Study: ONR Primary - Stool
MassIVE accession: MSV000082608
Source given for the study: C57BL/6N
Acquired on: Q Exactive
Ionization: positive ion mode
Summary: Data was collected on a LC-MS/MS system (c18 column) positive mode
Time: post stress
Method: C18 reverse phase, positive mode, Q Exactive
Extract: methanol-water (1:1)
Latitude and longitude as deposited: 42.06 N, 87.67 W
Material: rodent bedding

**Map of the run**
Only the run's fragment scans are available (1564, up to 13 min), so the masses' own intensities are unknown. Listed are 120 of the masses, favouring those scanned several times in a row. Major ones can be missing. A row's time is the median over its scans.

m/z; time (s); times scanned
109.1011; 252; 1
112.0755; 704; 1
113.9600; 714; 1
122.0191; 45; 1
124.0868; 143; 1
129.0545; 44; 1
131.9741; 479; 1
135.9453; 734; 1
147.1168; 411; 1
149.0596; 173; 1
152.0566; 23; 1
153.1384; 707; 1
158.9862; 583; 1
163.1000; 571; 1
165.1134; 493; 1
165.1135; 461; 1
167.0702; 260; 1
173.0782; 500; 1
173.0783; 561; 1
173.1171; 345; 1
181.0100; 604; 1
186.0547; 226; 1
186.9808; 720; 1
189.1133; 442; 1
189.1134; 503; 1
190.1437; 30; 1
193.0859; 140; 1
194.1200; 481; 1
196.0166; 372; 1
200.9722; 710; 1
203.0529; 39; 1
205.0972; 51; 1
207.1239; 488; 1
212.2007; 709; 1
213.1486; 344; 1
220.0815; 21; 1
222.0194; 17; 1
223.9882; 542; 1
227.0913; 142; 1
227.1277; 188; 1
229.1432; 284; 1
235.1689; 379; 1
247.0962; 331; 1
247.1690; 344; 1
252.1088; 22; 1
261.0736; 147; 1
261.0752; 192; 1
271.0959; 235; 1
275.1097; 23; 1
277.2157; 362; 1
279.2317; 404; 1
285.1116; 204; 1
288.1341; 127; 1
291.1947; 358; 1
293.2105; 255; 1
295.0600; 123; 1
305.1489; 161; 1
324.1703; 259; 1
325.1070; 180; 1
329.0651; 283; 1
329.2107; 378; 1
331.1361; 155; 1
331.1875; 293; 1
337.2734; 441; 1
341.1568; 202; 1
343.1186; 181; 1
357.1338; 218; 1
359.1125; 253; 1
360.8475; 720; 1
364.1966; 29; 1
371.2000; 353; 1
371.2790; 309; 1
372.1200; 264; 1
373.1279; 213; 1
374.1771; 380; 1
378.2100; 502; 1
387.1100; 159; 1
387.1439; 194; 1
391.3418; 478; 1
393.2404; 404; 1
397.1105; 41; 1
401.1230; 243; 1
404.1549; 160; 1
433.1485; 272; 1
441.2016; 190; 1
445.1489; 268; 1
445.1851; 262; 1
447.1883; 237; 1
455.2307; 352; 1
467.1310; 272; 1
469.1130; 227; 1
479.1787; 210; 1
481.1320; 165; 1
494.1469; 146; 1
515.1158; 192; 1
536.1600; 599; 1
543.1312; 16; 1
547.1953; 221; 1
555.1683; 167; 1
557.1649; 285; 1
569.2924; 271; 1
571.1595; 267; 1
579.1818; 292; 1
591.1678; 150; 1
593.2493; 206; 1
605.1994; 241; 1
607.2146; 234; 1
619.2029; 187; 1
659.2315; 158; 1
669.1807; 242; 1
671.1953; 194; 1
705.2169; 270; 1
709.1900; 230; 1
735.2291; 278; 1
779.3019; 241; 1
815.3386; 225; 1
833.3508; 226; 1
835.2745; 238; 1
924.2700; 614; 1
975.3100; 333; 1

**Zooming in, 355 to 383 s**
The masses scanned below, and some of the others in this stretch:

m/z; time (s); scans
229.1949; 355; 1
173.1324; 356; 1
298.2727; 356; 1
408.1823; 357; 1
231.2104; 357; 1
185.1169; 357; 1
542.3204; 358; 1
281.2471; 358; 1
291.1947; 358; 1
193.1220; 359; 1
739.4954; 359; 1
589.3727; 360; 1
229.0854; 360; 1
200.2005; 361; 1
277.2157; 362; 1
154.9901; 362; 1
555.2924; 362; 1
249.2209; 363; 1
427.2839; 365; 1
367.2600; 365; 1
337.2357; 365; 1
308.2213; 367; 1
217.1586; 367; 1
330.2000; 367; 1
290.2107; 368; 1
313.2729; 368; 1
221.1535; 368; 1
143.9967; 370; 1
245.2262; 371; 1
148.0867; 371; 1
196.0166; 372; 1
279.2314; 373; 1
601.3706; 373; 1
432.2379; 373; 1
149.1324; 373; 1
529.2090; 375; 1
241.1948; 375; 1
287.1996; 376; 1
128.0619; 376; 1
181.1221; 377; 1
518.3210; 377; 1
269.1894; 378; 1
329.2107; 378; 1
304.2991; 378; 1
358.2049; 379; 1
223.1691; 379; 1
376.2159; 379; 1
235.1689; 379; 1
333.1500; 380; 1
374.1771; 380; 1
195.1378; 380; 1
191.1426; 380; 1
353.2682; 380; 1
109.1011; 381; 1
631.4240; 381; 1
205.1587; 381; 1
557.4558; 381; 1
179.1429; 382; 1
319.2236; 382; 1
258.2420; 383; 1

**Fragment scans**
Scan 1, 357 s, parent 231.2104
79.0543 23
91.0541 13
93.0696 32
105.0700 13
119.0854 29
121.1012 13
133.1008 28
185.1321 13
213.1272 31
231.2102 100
Composition C17H27+; not identified further. (p = 1.00).
Peak formulas, by exact mass:
231.2102: precursor
133.1008: C10H13+ loss of C7H14
121.1012: C9H13+
119.0854: C9H11+
105.0700: C8H9+
93.0696: C7H9+
91.0541: C7H7+
79.0543: C6H7+

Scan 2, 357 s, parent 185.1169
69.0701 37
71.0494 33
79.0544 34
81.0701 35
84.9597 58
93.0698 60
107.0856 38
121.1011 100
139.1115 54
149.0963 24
Ion C10H17O3+, likely [M+H]+ of C10H16O3; structure open. (p = 0.73).
Possible structures (probability):
Sebacic acid, O=C(O)CCCCCCCCC(=O)O as [M+H-H2O]+, p=0.07
oxacycloundecane-2,3-dione, O=C1CCCCCCCCOC1=O as [M+H]+, p=0.07
9-methyloxecane-2,8-dione, CC1COC(=O)CCCCCC1=O as [M+H]+, p=0.05
oxacycloundecane-2,11-dione, O=C1CCCCCCCCC(=O)O1 as [M+H]+, p=0.04
3-pentyloxane-2,6-dione, CCCCCC1CCC(=O)OC1=O as [M+H]+, p=0.03
other, p=0.74
Peak formulas, by exact mass:
149.0963: C10H13O+ loss of 2 H2O
139.1115: C9H15O+ loss of CH2O2
121.1011: C9H13+ loss of CH2O2 + H2O
107.0856: C8H11+ loss of C2H6O3
93.0698: C7H9+ loss of C3H8O3
81.0701: C6H9+
79.0544: C6H7+
71.0494: C4H7O+
69.0701: C5H9+

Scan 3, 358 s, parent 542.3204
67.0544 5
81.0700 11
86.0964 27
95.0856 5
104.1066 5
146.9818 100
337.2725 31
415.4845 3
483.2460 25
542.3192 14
Probably LPC 18:2, C26H50NO7P, as [M+Na]+. (p = 0.82).
Peak formulas, by exact mass:
542.3192: precursor
146.9818: C2H5NaO4P+
104.1066: C5H14NO+
95.0856: C7H11+
86.0964: C5H12N+
81.0700: C6H9+
67.0544: C5H7+

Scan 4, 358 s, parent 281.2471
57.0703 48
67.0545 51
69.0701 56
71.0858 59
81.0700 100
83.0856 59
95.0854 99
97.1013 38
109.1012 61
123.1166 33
Composition C18H33O2+; not identified further. (p = 1.00).
Peak formulas, by exact mass:
123.1166: C9H15+
109.1012: C8H13+
97.1013: C7H13+
95.0854: C7H11+
83.0856: C6H11+
81.0700: C6H9+
71.0858: C5H11+
69.0701: C5H9+
67.0545: C5H7+
57.0703: C4H9+

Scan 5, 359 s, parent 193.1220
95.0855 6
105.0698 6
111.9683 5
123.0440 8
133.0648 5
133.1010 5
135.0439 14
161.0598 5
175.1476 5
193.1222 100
Ion C12H17O2+, likely [M+H]+ of C12H16O2; structure open. (p = 0.83).
Peak formulas, by exact mass:
193.1222: precursor
135.0439: C8H7O2+ loss of C4H10
133.1010: C10H13+ loss of C2H4O2
133.0648: C9H9O+ loss of C3H8O
123.0440: C7H7O2+ loss of C5H10
105.0698: C8H9+ loss of C4H8O2
95.0855: C7H11+ loss of C5H6O2

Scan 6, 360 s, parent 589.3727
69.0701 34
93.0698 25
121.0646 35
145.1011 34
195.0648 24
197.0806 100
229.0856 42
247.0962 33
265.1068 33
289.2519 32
Composition C34H53O8+; not identified further. (p = 0.99).
Peak formulas, by exact mass:
289.2519: C20H33O+
265.1068: C14H17O5+
247.0962: C14H15O4+
229.0856: C14H13O3+
197.0806: C10H13O4+
195.0648: C10H11O4+
145.1011: C11H13+
121.0646: C8H9O+
93.0698: C7H9+
69.0701: C5H9+

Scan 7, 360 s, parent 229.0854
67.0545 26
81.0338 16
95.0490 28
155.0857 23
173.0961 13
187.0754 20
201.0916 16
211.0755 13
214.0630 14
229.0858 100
Composition C14H13O3+; not identified further. (p = 0.98).
Peak formulas, by exact mass:
229.0858: precursor
214.0630: C13H10O3+•
211.0755: C14H11O2+ loss of H2O
201.0916: C13H13O2+ loss of CO
187.0754: C12H11O2+ loss of C2H2O
173.0961: C12H13O+ loss of C2O2
155.0857: C12H11+ loss of C2H2O3
95.0490: C6H7O+
81.0338: C5H5O+
67.0545: C5H7+

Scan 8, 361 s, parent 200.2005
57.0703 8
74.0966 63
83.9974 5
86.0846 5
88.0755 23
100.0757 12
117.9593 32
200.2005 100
Ion C12H26NO+, likely [M+H]+ of C12H25NO; structure open. (p = 0.95). Class: Fatty Acyls.
Possible structures for C12H25NO [M+H]+ (probability):
N,N-diethyloctanamide, CCCCCCCC(=O)N(CC)CC, p=0.09
Dodecanamide, CCCCCCCCCCCC(N)=O, p=0.07
other, p=0.84
Peak formulas, by exact mass:
200.2005: precursor
100.0757: C5H10NO+
88.0755: C4H10NO+
74.0966: C4H12N+
57.0703: C4H9+

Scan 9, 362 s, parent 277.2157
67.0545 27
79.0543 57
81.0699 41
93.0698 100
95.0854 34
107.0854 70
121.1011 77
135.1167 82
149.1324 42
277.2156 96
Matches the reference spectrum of FA 18:3;O: C18H30O3, ion [M+H-H2O]+.
Peak formulas, by exact mass:
277.2156: precursor
149.1324: C11H17+
135.1167: C10H15+
121.1011: C9H13+
107.0854: C8H11+
95.0854: C7H11+
93.0698: C7H9+
81.0699: C6H9+
79.0543: C6H7+
67.0545: C5H7+

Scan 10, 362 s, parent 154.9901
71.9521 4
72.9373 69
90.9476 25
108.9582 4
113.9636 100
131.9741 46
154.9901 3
Likely inorganic or metal-containing ion. (p = 0.80)

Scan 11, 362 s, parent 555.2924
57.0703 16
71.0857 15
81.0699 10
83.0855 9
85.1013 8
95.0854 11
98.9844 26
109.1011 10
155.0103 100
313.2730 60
Probably LPI 16:0, C25H49O12P, as [M+H-H2O]+. (p = 0.83).
Peak formulas, by exact mass:
313.2730: C19H37O3+
155.0103: C3H8O5P+
109.1011: C8H13+
98.9844: H4O4P+
95.0854: C7H11+
85.1013: C6H13+
83.0855: C6H11+
81.0699: C6H9+
71.0857: C5H11+
57.0703: C4H9+

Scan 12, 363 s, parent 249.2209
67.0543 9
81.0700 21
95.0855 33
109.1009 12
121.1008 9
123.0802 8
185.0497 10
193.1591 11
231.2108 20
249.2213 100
Composition C17H29O+; not identified further. (p = 1.00).
Peak formulas, by exact mass:
249.2213: precursor
231.2108: C17H27+ loss of H2O
193.1591: C13H21O+ loss of C4H8
123.0802: C8H11O+
121.1008: C9H13+
109.1009: C8H13+
95.0855: C7H11+
81.0700: C6H9+
67.0543: C5H7+

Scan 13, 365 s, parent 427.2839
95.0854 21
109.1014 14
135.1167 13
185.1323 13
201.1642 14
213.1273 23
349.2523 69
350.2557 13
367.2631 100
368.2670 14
Composition C27H39O4+; not identified further. (p = 0.99).
Peak formulas, by exact mass:
367.2631: C25H35O2+ loss of C2H4O2
349.2523: C25H33O+ loss of C2H6O3
213.1273: C15H17O+
201.1642: C15H21+
185.1323: C14H17+
135.1167: C10H15+
109.1014: C8H13+
95.0854: C7H11+

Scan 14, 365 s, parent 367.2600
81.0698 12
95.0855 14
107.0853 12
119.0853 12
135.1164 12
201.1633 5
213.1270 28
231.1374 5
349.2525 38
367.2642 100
By mass alone: 135.1164 C10H15+, 119.0853 C9H11+, 107.0853 C8H11+, 95.0855 C7H11+, 81.0698 C6H9+.

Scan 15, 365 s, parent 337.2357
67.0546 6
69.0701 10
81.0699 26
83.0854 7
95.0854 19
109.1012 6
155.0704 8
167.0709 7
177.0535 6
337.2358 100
Best ion formula, uncertain: C20H33O4+. The call may need more than this one scan. (p = 0.71).
Peak formulas, by exact mass:
337.2358: precursor
167.0709: C9H11O3+
155.0704: C8H11O3+
109.1012: C8H13+
95.0854: C7H11+
83.0854: C6H11+
81.0699: C6H9+
69.0701: C5H9+
67.0546: C5H7+

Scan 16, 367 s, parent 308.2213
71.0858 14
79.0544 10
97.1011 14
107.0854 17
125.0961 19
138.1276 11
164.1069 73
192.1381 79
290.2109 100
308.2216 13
Ion C18H30NO3+, likely [M+H]+ of C18H29NO3; structure open. (p = 0.99).
Possible structures for C18H29NO3 [M+H]+ (probability):
CCCCCc1ccc(C(=O)CCCCCCCC(=O)O)[nH]1 (in silico), p=0.19
other, p=0.81
Peak formulas, by exact mass:
308.2216: precursor
290.2109: C18H28NO2+ loss of H2O
192.1381: C12H18NO+
164.1069: C10H14NO+
138.1276: C9H16N+
125.0961: C8H13O+
107.0854: C8H11+
97.1011: C7H13+
79.0544: C6H7+
71.0858: C5H11+

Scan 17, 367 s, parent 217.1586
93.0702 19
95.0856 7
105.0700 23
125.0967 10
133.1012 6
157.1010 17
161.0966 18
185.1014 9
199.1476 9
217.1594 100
Composition C15H21O+; not identified further. (p = 1.00).
Peak formulas, by exact mass:
217.1594: precursor
199.1476: C15H19+ loss of H2O
161.0966: C11H13O+ loss of C4H8
157.1010: C12H13+ loss of C3H8O
133.1012: C10H13+ loss of C5H8O
125.0967: C8H13O+ loss of C7H8
105.0700: C8H9+
95.0856: C7H11+
93.0702: C7H9+

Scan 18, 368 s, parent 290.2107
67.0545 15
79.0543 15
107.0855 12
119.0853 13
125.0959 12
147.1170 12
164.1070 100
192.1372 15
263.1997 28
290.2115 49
Appears at about the same time as scan 16, and together they fit one molecule, C18H29NO3, as [M+H]+ there and [M+H-H2O]+ here. The ion is then C18H28NO2+.
Peak formulas, by exact mass:
290.2115: precursor
263.1997: C17H27O2+ loss of HCN
192.1372: C12H18NO+ loss of C6H10O
164.1070: C10H14NO+
147.1170: C11H15+
125.0959: C8H13O+
119.0853: C9H11+
107.0855: C8H11+
79.0543: C6H7+
67.0545: C5H7+

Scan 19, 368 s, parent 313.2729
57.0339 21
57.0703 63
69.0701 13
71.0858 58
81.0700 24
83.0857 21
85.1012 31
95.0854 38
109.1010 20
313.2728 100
Composition C19H37O3+; not identified further. (p = 1.00). Class: Glycerolipids.
Peak formulas, by exact mass:
313.2728: precursor
109.1010: C8H13+
95.0854: C7H11+
85.1012: C6H13+
83.0857: C6H11+
81.0700: C6H9+
71.0858: C5H11+
69.0701: C5H9+
57.0703: C4H9+
57.0339: C3H5O+

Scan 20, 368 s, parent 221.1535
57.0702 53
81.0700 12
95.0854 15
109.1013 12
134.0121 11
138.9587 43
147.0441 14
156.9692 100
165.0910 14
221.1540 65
Composition C14H21O2+; not identified further.

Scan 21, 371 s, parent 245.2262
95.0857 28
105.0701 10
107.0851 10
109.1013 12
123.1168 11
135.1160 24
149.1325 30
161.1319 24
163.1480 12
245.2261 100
Composition C18H29+; not identified further. (p = 1.00).
Peak formulas, by exact mass:
245.2261: precursor
163.1480: C12H19+ loss of C6H10
161.1319: C12H17+ loss of C6H12
149.1325: C11H17+ loss of C7H12
135.1160: C10H15+
123.1168: C9H15+
109.1013: C8H13+
107.0851: C8H11+
105.0701: C8H9+
95.0857: C7H11+

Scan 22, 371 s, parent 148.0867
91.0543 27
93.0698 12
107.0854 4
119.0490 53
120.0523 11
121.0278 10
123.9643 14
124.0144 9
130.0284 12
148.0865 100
Ion C8H10N3+, likely [M+H]+ of C8H9N3; structure open.

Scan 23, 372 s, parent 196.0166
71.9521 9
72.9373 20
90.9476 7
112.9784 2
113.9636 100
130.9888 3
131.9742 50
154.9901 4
Likely inorganic or metal-containing ion. (p = 0.80)

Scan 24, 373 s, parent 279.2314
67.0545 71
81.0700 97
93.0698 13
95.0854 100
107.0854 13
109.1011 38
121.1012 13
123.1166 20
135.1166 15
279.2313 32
Composition C18H31O2+; not identified further. (p = 1.00). Class: Fatty Acyls.
Peak formulas, by exact mass:
279.2313: precursor
135.1166: C10H15+
123.1166: C9H15+
121.1012: C9H13+
109.1011: C8H13+
107.0854: C8H11+
95.0854: C7H11+
93.0698: C7H9+
81.0700: C6H9+
67.0545: C5H7+

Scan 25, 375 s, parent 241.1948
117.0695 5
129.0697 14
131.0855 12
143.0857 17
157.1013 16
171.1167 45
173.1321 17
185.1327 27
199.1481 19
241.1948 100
Composition C18H25+; not identified further. (p = 0.99).
Peak formulas, by exact mass:
241.1948: precursor
199.1481: C15H19+ loss of C3H6
185.1327: C14H17+ loss of C4H8
173.1321: C13H17+ loss of C5H8
171.1167: C13H15+ loss of C5H10
157.1013: C12H13+ loss of C6H12
143.0857: C11H11+ loss of C7H14
131.0855: C10H11+
129.0697: C10H9+
117.0695: C9H9+

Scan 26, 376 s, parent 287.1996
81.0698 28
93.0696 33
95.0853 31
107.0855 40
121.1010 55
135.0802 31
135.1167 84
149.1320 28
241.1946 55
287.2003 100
Composition C19H27O2+; not identified further. (p = 1.00).
Peak formulas, by exact mass:
287.2003: precursor
241.1946: C18H25+ loss of CH2O2
149.1320: C11H17+
135.1167: C10H15+
135.0802: C9H11O+
121.1010: C9H13+
107.0855: C8H11+
95.0853: C7H11+
93.0696: C7H9+
81.0698: C6H9+

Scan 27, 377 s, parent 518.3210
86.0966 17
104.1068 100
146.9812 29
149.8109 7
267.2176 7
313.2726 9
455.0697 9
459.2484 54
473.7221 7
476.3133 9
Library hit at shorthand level: LPC 16:0 | C24H50NO7P | [M+Na]+. Class: lysophosphatidylcholine.
Peak formulas, by exact mass:
459.2484: C21H41NaO7P+ loss of C3H9N
313.2726: C19H37O3+
146.9812: C2H5NaO4P+
104.1068: C5H14NO+
86.0966: C5H12N+

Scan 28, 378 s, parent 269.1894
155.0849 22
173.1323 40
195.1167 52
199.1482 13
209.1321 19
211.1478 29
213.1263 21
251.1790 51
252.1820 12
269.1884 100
Composition C19H25O+; not identified further. (p = 1.00).
Peak formulas, by exact mass:
269.1884: precursor
251.1790: C19H23+ loss of H2O
213.1263: C15H17O+ loss of C4H8
211.1478: C16H19+ loss of C3H6O
209.1321: C16H17+ loss of C3H8O
199.1482: C15H19+ loss of C4H6O
195.1167: C15H15+ loss of C4H10O
173.1323: C13H17+ loss of C6H8O
155.0849: C12H11+

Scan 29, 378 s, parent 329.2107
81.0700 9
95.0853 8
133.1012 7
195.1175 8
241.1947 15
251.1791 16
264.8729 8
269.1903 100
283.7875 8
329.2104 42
Composition C21H29O3+; not identified further. (p = 0.99).
Possible structures (probability):
3beta-Acetoxy-19-hydroxyandrost-5-en-17-one, CC(=O)OC1CCC2(CO)C(=CCC3C4CCC(=O)C4(C)CCC32)C1 as [M+H-H2O]+, p=0.23
CC(=O)OC1CCC2(C)C(=CCC3=C2CCC2(C)C(=O)CCC32)C1 as [M+H]+, p=0.03
other, p=0.74
Peak formulas, by exact mass:
329.2104: precursor
269.1903: C19H25O+ loss of C2H4O2
251.1791: C19H23+ loss of C2H6O3
241.1947: C18H25+ loss of C3H4O3
195.1175: C15H15+
133.1012: C10H13+
95.0853: C7H11+
81.0700: C6H9+

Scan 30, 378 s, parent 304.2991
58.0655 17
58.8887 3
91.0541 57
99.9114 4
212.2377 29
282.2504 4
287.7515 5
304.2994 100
[M]+ of C21H38N: Benzododecinium, CCCCCCCCCCCC[N+](C)(C)Cc1ccccc1, or an isomer much like it. (p = 0.96). Class: Benzene and substituted derivatives.
Peak formulas, by exact mass:
304.2994: precursor
212.2377: C14H30N+ loss of C7H8
91.0541: C7H7+
58.0655: C3H8N+

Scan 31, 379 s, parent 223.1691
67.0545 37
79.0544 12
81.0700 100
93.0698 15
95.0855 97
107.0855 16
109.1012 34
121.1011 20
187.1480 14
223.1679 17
Composition C14H23O2+; not identified further. (p = 1.00).
Peak formulas, by exact mass:
223.1679: precursor
187.1480: C14H19+ loss of 2 H2O
121.1011: C9H13+
109.1012: C8H13+
107.0855: C8H11+
95.0855: C7H11+
93.0698: C7H9+
81.0700: C6H9+
79.0544: C6H7+
67.0545: C5H7+

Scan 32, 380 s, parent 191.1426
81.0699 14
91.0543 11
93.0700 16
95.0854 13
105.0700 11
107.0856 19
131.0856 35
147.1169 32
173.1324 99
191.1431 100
Composition C13H19O+; not identified further. (p = 1.00).
Peak formulas, by exact mass:
191.1431: precursor
173.1324: C13H17+ loss of H2O
147.1169: C11H15+ loss of C2H4O
131.0856: C10H11+ loss of C3H8O
107.0856: C8H11+ loss of C5H8O
105.0700: C8H9+ loss of C5H10O
95.0854: C7H11+ loss of C6H8O
93.0700: C7H9+ loss of C6H10O
91.0543: C7H7+
81.0699: C6H9+

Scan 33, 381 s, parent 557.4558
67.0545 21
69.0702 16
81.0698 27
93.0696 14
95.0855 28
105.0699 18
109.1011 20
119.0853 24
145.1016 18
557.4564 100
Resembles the [M+H]+ spectrum of DG 36:6 (m/z 613.4827); the precursor differs by -C3H4O. (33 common, 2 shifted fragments) So [M+H]+ of C36H60O4. The scaffold is a hypothesis.
Peak formulas, by exact mass:
557.4564: precursor
145.1016: C11H13+
119.0853: C9H11+
109.1011: C8H13+
105.0699: C8H9+
95.0855: C7H11+
93.0696: C7H9+
81.0698: C6H9+
69.0702: C5H9+
67.0545: C5H7+

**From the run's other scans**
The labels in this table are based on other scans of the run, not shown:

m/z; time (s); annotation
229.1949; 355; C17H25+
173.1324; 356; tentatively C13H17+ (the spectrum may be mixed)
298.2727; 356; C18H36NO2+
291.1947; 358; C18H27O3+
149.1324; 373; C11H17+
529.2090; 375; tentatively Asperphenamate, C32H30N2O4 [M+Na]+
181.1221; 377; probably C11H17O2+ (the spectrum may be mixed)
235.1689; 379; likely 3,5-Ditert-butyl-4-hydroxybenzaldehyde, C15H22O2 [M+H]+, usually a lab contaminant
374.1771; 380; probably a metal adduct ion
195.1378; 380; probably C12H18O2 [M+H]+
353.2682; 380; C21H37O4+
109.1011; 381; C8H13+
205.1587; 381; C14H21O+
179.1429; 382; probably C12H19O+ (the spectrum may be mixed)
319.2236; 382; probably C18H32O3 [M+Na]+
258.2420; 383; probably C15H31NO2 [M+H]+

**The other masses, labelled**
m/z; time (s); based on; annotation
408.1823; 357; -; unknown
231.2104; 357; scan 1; C17H27+
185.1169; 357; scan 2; probably C10H16O3 [M+H]+
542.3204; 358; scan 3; likely LPC 18:2, C26H50NO7P [M+Na]+
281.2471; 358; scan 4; C18H33O2+
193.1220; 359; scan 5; probably C12H16O2 [M+H]+
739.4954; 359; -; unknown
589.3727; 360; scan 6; C34H53O8+
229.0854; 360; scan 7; C14H13O3+
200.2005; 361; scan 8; probably C12H25NO [M+H]+
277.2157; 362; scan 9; putatively FA 18:3;O, C18H30O3 [M+H-H2O]+
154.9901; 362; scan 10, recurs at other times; probably an inorganic or metal-containing ion (perhaps background, or a peak's tail)
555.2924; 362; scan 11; likely LPI 16:0, C25H49O12P [M+H-H2O]+
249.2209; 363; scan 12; C17H29O+
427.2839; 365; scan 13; C27H39O4+
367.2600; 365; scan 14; unknown
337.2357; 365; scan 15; tentatively C20H33O4+
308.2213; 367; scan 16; probably C18H29NO3 [M+H]+
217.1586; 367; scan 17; C15H21O+
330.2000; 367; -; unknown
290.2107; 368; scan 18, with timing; probably [M+H-H2O]+ of the molecule that gives 308.2213 (C18H29NO3)
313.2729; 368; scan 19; C19H37O3+
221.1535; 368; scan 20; probably C14H21O2+
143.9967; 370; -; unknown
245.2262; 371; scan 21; C18H29+
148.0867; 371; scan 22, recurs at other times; probably C8H9N3 [M+H]+ (perhaps background, or a peak's tail)
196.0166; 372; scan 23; probably an inorganic or metal-containing ion
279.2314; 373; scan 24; C18H31O2+
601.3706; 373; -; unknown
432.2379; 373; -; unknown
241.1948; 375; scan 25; C18H25+
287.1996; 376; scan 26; C19H27O2+
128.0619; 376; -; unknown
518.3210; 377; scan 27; putatively LPC 16:0, C24H50NO7P [M+Na]+
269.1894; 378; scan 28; C19H25O+
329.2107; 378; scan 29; C21H29O3+
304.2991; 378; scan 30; Benzododecinium or an isomer, C21H38N [M]+, usually a lab contaminant
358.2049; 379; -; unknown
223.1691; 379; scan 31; C14H23O2+
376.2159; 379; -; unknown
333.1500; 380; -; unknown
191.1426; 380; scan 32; C13H19O+
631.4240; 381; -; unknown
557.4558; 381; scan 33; probably C36H60O4 [M+H]+

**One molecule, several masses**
- At 367 s, 2 masses probably come from one molecule, C18H29NO3: 308.2213 [M+H]+ and 290.2107 [M+H-H2O]+.